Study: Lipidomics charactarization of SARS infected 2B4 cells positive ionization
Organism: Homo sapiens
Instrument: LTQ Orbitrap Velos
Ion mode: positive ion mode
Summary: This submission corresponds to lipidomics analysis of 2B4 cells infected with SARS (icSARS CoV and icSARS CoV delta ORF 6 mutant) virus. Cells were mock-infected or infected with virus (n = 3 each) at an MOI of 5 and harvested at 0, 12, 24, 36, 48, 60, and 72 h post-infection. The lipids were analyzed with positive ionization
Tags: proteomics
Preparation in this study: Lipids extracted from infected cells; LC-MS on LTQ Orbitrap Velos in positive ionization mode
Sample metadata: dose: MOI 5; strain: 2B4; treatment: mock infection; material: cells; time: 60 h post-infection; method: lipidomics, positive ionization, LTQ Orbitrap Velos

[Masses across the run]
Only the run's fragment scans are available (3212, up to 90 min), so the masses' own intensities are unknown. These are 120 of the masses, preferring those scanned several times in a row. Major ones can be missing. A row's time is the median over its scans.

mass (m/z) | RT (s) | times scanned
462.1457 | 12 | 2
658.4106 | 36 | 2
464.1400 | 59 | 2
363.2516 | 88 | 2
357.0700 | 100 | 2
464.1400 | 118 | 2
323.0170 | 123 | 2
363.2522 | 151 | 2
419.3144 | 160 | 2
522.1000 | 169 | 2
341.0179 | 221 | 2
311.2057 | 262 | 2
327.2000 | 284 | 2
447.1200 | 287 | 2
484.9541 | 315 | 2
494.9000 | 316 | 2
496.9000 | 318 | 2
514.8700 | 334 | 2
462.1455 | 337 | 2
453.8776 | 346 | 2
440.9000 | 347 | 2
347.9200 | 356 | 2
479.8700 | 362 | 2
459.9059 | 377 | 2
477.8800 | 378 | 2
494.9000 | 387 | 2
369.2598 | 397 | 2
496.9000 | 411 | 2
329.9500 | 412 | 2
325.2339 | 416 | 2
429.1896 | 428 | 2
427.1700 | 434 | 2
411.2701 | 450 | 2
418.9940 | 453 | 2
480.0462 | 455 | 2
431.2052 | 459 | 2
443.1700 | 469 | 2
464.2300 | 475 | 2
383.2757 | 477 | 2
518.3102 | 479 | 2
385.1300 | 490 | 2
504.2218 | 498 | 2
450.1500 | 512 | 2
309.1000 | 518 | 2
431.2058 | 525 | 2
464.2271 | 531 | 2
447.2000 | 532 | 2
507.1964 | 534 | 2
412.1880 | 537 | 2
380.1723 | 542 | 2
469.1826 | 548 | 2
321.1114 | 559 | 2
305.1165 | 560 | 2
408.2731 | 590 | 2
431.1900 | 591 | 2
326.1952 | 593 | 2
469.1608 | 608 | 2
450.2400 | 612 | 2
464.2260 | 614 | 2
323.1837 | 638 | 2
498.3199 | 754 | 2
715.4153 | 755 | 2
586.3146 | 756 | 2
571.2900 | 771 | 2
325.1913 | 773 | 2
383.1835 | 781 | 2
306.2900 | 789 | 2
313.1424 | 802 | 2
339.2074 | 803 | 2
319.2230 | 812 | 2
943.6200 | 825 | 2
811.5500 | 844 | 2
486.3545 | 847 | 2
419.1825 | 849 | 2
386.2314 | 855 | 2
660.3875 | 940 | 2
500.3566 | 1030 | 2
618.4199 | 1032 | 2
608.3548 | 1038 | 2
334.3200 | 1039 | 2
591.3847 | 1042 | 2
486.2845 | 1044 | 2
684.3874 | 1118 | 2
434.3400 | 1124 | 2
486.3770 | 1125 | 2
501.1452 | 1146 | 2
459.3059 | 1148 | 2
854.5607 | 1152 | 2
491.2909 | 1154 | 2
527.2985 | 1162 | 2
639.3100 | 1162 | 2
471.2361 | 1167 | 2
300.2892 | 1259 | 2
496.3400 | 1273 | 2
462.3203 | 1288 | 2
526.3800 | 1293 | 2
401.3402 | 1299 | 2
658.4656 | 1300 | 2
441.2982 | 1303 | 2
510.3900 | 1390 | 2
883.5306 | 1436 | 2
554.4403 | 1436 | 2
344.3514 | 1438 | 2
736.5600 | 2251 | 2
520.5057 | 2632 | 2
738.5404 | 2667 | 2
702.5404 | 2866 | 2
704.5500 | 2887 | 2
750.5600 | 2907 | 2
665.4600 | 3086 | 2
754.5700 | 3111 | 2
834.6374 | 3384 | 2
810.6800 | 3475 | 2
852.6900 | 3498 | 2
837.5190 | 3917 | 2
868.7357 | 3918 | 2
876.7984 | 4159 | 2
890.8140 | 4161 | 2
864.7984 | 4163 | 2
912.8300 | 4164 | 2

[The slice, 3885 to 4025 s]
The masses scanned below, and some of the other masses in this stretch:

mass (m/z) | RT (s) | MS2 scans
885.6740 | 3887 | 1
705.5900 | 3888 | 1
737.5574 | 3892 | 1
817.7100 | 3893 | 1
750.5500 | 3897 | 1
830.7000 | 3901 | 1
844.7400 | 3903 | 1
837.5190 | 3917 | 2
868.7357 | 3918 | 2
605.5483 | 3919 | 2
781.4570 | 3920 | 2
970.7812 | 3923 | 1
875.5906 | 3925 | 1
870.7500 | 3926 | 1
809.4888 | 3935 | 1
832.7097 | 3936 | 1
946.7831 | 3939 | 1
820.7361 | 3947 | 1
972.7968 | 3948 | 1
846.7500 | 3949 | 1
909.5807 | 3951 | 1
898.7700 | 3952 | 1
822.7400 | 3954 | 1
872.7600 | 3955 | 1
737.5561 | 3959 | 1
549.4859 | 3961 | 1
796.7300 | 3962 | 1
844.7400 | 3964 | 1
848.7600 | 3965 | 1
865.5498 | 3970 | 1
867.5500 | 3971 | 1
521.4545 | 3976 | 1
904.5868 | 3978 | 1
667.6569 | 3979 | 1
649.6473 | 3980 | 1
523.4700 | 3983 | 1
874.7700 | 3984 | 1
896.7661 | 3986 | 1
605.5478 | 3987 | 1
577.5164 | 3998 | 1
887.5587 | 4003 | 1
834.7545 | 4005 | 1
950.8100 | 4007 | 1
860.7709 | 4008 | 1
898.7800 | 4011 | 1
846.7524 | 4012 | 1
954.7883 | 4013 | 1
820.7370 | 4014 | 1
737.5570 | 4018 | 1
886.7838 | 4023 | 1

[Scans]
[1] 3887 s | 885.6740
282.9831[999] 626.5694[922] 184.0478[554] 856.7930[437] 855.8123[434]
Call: Tentative composition C52H95NaO7P+. This ion alone may not settle the call.

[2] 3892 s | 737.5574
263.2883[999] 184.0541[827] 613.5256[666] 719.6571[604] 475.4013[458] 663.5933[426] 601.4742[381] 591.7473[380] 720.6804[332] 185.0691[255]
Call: Tentative composition C42H78N2O6P+. This scan alone may not settle the call.

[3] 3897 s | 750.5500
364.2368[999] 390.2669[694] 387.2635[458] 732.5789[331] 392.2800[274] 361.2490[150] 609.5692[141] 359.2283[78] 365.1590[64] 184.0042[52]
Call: Candidate ion formulas, none certain: C43H76NO9+, score 0.21.

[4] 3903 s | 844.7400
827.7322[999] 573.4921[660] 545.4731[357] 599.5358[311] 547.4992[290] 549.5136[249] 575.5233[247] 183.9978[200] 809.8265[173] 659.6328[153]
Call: Tentative composition C53H98NO6+.
Peaks: 545.4731 C32H65O6+ | 573.4921 C37H65O4+ | 575.5233 C34H71O6+ | 599.5358 C40H71O3+ | 659.6328 C44H83O3+

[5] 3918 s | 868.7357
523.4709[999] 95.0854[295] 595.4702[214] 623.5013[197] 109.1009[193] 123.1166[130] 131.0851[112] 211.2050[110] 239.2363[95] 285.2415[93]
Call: Level 3: TG 52:6 | C55H94O6 | [M+NH4]+.
Peaks: 95.0854 C7H11+ | 109.1009 C8H13+ | 123.1166 C9H15+ | 131.0851 C10H11+ | 211.2050 C14H27O+ | 239.2363 C16H31O+ | 285.2415 C17H33O3+ | 523.4709 C33H63O4+ | 595.4702 C39H63O4+ | 623.5013 C41H67O4+

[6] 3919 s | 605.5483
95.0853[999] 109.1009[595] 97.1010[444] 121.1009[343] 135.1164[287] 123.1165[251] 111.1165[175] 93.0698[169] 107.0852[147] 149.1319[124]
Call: C39H73O4+; most likely C39H74O5 as [M+H-H2O]+. No structure assigned. Likely class: Glycerolipids.
Peaks: 93.0698 C7H9+ | 95.0853 C7H11+ | 97.1010 C7H13+ | 107.0852 C8H11+ | 109.1009 C8H13+ | 111.1165 C8H15+ | 121.1009 C9H13+ | 123.1165 C9H15+ | 135.1164 C10H15+ | 149.1319 C11H17+

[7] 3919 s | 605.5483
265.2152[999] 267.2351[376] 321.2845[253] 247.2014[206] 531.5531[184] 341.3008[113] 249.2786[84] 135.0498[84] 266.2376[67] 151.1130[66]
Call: Tentative composition C39H73O4+.
Peaks: 151.1130 C10H15O+ | 265.2152 C17H29O2+ | 341.3008 C21H41O3+ | 531.5531 C37H71O+ loss of C2H2O3

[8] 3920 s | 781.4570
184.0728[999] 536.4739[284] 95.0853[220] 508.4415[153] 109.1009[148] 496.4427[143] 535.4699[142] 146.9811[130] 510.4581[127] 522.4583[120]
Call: Unassigned.

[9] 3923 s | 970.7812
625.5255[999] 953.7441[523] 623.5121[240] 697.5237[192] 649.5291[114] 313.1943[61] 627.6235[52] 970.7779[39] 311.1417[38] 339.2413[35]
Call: Composition C63H104NO6+; not identified further. Likely class: Glycerolipids.
Peaks: 313.1943 C24H25+ | 627.6235 C40H83O4+ | 649.5291 C47H69O+ | 697.5237 C47H69O4+ | 970.7779 C63H104NO6+ (precursor)

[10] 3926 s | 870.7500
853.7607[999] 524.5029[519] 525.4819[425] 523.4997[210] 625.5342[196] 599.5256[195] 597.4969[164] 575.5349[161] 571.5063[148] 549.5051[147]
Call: Tentative composition C55H100NO6+.
Peaks: 524.5029 C33H66NO3+ | 525.4819 C33H65O4+ | 549.5051 C39H65O+ | 571.5063 C38H67O3+ | 575.5349 C38H71O3+ | 599.5256 C36H71O6+ | 625.5342 C38H73O6+

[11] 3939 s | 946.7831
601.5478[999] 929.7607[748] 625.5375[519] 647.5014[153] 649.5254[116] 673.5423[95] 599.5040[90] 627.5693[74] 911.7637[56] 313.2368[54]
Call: C61H104NO6+; most likely C61H100O6 as [M+NH4]+. No structure assigned.
Peaks: 313.2368 C18H33O4+ | 599.5040 C39H67O4+ | 601.5478 C40H73O3+ | 627.5693 C42H75O3+ | 647.5014 C43H67O4+ | 673.5423 C42H73O6+ | 929.7607 C61H101O6+ loss of NH3

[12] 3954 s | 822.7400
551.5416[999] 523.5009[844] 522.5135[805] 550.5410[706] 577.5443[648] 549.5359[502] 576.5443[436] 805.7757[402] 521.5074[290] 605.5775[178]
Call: Tentative composition C51H100NO6+. This scan alone may not settle the call.
Peaks: 551.5416 C36H71O3+

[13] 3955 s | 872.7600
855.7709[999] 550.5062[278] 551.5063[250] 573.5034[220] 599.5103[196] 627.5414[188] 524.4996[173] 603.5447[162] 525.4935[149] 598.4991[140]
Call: Tentative composition C55H102NO6+. Likely class: Glycerolipids.
Peaks: 524.4996 C33H66NO3+ | 551.5063 C35H67O4+ | 573.5034 C34H69O6+ | 598.4991 C35H68NO6+

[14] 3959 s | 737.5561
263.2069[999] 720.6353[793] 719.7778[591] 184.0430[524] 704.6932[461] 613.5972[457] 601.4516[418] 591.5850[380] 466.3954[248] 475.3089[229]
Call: Tentative composition C42H78N2O6P+. This scan alone may not settle the call.

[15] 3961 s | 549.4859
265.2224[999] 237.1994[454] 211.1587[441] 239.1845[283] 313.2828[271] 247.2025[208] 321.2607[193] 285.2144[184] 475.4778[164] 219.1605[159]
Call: Composition C35H65O4+; not identified further. This scan alone may not settle the call. Some main peaks are unassigned, so the spectrum may be mixed.

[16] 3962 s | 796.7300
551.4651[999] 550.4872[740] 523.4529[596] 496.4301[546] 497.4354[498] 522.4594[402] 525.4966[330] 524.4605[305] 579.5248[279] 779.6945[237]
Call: Tentative composition C49H98NO6+.

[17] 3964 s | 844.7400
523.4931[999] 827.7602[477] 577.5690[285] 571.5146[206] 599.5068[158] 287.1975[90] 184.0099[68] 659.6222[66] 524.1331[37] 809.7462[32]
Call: Tentative composition C53H98NO6+.
Peaks: 287.1975 C19H27O2+ | 577.5690 C42H73+ | 599.5068 C39H67O4+ | 659.6222 C40H83O6+

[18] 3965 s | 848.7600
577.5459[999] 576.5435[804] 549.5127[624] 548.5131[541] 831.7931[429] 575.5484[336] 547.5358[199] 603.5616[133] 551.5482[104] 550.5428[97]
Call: Tentative composition C53H102NO6+. This scan alone may not settle the call.
Peaks: 603.5616 C36H75O6+

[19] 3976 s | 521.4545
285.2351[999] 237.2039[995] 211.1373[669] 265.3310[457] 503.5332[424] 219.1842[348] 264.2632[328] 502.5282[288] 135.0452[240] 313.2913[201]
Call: Tentative composition C33H61O4+. This scan alone may not settle the call. Some main peaks are unassigned, so the spectrum may be mixed.

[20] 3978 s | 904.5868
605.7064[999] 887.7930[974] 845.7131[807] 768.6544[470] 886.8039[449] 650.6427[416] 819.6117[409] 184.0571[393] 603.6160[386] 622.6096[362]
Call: Tentative composition C47H87NO13P+.

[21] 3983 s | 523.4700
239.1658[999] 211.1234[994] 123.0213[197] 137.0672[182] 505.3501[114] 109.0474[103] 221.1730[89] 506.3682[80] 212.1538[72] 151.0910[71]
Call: Composition C33H63O4+; not identified further. This scan alone may not settle the call.

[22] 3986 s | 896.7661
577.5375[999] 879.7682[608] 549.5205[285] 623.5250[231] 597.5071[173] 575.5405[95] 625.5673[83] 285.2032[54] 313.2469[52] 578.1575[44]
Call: Tentative composition C57H102NO6+.
Peaks: 285.2032 C16H29O4+ | 549.5205 C36H69O3+ | 575.5405 C38H71O3+ | 577.5375 C41H69O+ | 597.5071 C36H69O6+ | 623.5250 C38H71O6+

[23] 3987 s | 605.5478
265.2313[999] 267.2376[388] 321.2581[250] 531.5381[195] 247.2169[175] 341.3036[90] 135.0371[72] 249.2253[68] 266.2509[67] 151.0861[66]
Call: Composition C39H73O4+; not identified further. This scan alone may not settle the call.

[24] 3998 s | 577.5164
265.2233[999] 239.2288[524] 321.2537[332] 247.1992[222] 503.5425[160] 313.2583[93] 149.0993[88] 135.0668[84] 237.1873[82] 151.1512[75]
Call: Tentative composition C37H69O4+. This scan alone may not settle the call. Some main peaks are unassigned, so the spectrum may be mixed.

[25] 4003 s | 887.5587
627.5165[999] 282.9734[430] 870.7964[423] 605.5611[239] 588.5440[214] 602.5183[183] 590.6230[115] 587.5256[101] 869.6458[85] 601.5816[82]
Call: C45H85NaO13P+; most likely C45H85O13P as [M+Na]+. No structure assigned. This scan alone may not settle the call.

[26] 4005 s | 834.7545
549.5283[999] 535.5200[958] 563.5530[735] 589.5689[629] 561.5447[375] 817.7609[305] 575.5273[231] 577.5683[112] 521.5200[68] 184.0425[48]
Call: Composition C52H100NO6+; not identified further. This scan alone may not settle the call.

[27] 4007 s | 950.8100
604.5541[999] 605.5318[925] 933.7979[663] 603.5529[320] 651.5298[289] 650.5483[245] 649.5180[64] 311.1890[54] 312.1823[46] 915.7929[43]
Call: Composition C61H108NO6+; not identified further.
Peaks: 312.1823 C16H26NO5+ | 604.5541 C35H74NO6+ | 605.5318 C42H69O2+ | 649.5180 C43H69O4+ | 650.5483 C43H72NO3+ | 651.5298 C43H71O4+ | 933.7979 C61H105O6+ loss of NH3

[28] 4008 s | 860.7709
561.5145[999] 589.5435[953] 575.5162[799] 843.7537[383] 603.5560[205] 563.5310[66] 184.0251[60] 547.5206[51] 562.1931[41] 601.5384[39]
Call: Composition C54H102NO6+; not identified further. This scan alone may not settle the call.
Peaks: 184.0251 C7H6NO5+ | 561.5145 C33H69O6+ | 589.5435 C35H73O6+ | 603.5560 C36H75O6+

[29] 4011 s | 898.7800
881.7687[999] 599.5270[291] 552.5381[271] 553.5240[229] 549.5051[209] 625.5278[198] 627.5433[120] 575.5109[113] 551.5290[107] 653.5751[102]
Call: Tentative composition C57H104NO6+.
Peaks: 549.5051 C39H65O+ | 552.5381 C35H70NO3+ | 553.5240 C35H69O4+ | 599.5270 C36H71O6+ | 653.5751 C40H77O6+

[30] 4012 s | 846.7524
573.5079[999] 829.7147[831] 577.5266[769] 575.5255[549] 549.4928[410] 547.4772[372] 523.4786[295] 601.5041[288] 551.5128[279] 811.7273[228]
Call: Tentative composition C53H100NO6+.
Peaks: 549.4928 C35H65O4+ | 573.5079 C34H69O6+ | 575.5255 C34H71O6+

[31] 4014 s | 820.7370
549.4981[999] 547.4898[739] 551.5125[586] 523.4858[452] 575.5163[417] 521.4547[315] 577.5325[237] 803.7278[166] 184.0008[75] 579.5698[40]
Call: Tentative composition C51H98NO6+. This scan alone may not settle the call.

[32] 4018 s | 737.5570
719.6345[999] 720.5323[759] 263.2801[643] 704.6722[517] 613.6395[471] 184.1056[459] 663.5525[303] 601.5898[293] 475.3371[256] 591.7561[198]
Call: Tentative composition C42H78N2O6P+. This scan alone may not settle the call.

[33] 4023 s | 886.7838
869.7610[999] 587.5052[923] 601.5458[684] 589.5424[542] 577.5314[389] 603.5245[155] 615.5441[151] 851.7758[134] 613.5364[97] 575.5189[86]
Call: Tentative composition C56H104NO6+.
Peaks: 575.5189 C34H71O6+ | 587.5052 C38H67O4+ | 589.5424 C35H73O6+ | 601.5458 C36H73O6+ | 613.5364 C37H73O6+ | 869.7610 C56H101O6+ loss of NH3

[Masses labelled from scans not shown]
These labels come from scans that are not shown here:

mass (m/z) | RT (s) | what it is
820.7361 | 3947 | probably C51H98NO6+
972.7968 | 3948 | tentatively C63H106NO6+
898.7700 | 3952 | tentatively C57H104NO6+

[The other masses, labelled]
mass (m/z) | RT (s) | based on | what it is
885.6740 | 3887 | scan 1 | tentatively C52H95NaO7P+
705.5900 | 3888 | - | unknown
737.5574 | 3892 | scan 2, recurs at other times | tentatively C42H78N2O6P+ (perhaps background, or a peak's tail)
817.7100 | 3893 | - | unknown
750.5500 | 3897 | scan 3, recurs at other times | unknown (perhaps background, or a peak's tail)
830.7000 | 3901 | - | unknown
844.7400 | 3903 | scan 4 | tentatively C53H98NO6+
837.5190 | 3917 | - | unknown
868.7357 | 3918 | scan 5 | TG 52:6, C55H94O6 [M+NH4]+
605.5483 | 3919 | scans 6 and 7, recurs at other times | probably C39H74O5 [M+H-H2O]+ (perhaps background, or a peak's tail)
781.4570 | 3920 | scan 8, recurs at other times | unknown (perhaps background, or a peak's tail)
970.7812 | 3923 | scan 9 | C63H104NO6+
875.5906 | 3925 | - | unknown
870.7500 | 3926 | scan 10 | tentatively C55H100NO6+
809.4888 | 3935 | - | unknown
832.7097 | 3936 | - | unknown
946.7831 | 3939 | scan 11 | probably C61H100O6 [M+NH4]+
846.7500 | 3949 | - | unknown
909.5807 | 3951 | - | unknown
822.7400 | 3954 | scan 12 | tentatively C51H100NO6+
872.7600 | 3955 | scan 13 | tentatively C55H102NO6+
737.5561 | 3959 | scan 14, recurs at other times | tentatively C42H78N2O6P+ (perhaps background, or a peak's tail)
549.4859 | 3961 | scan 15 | probably C35H65O4+ (the spectrum may be mixed)
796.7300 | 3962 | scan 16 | tentatively C49H98NO6+
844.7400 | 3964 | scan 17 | tentatively C53H98NO6+
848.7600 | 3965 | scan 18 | tentatively C53H102NO6+
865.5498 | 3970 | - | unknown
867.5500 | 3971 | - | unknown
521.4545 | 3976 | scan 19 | tentatively C33H61O4+ (the spectrum may be mixed)
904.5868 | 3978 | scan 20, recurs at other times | tentatively C47H87NO13P+ (perhaps background, or a peak's tail)
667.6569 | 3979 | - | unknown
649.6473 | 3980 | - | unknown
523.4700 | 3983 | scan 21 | probably C33H63O4+
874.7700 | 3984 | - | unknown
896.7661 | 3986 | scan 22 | tentatively C57H102NO6+
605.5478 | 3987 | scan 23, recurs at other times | probably C39H73O4+ (perhaps background, or a peak's tail)
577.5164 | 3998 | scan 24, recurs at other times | tentatively C37H69O4+ (the spectrum may be mixed) (perhaps background, or a peak's tail)
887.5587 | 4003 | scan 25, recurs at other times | probably C45H85O13P [M+Na]+ (perhaps background, or a peak's tail)
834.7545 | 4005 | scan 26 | probably C52H100NO6+
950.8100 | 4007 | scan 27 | C61H108NO6+
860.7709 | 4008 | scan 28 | probably C54H102NO6+
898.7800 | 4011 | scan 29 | tentatively C57H104NO6+
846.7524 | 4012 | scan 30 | tentatively C53H100NO6+
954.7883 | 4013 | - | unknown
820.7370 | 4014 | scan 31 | tentatively C51H98NO6+
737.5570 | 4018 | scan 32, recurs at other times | tentatively C42H78N2O6P+ (perhaps background, or a peak's tail)
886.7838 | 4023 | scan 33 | tentatively C56H104NO6+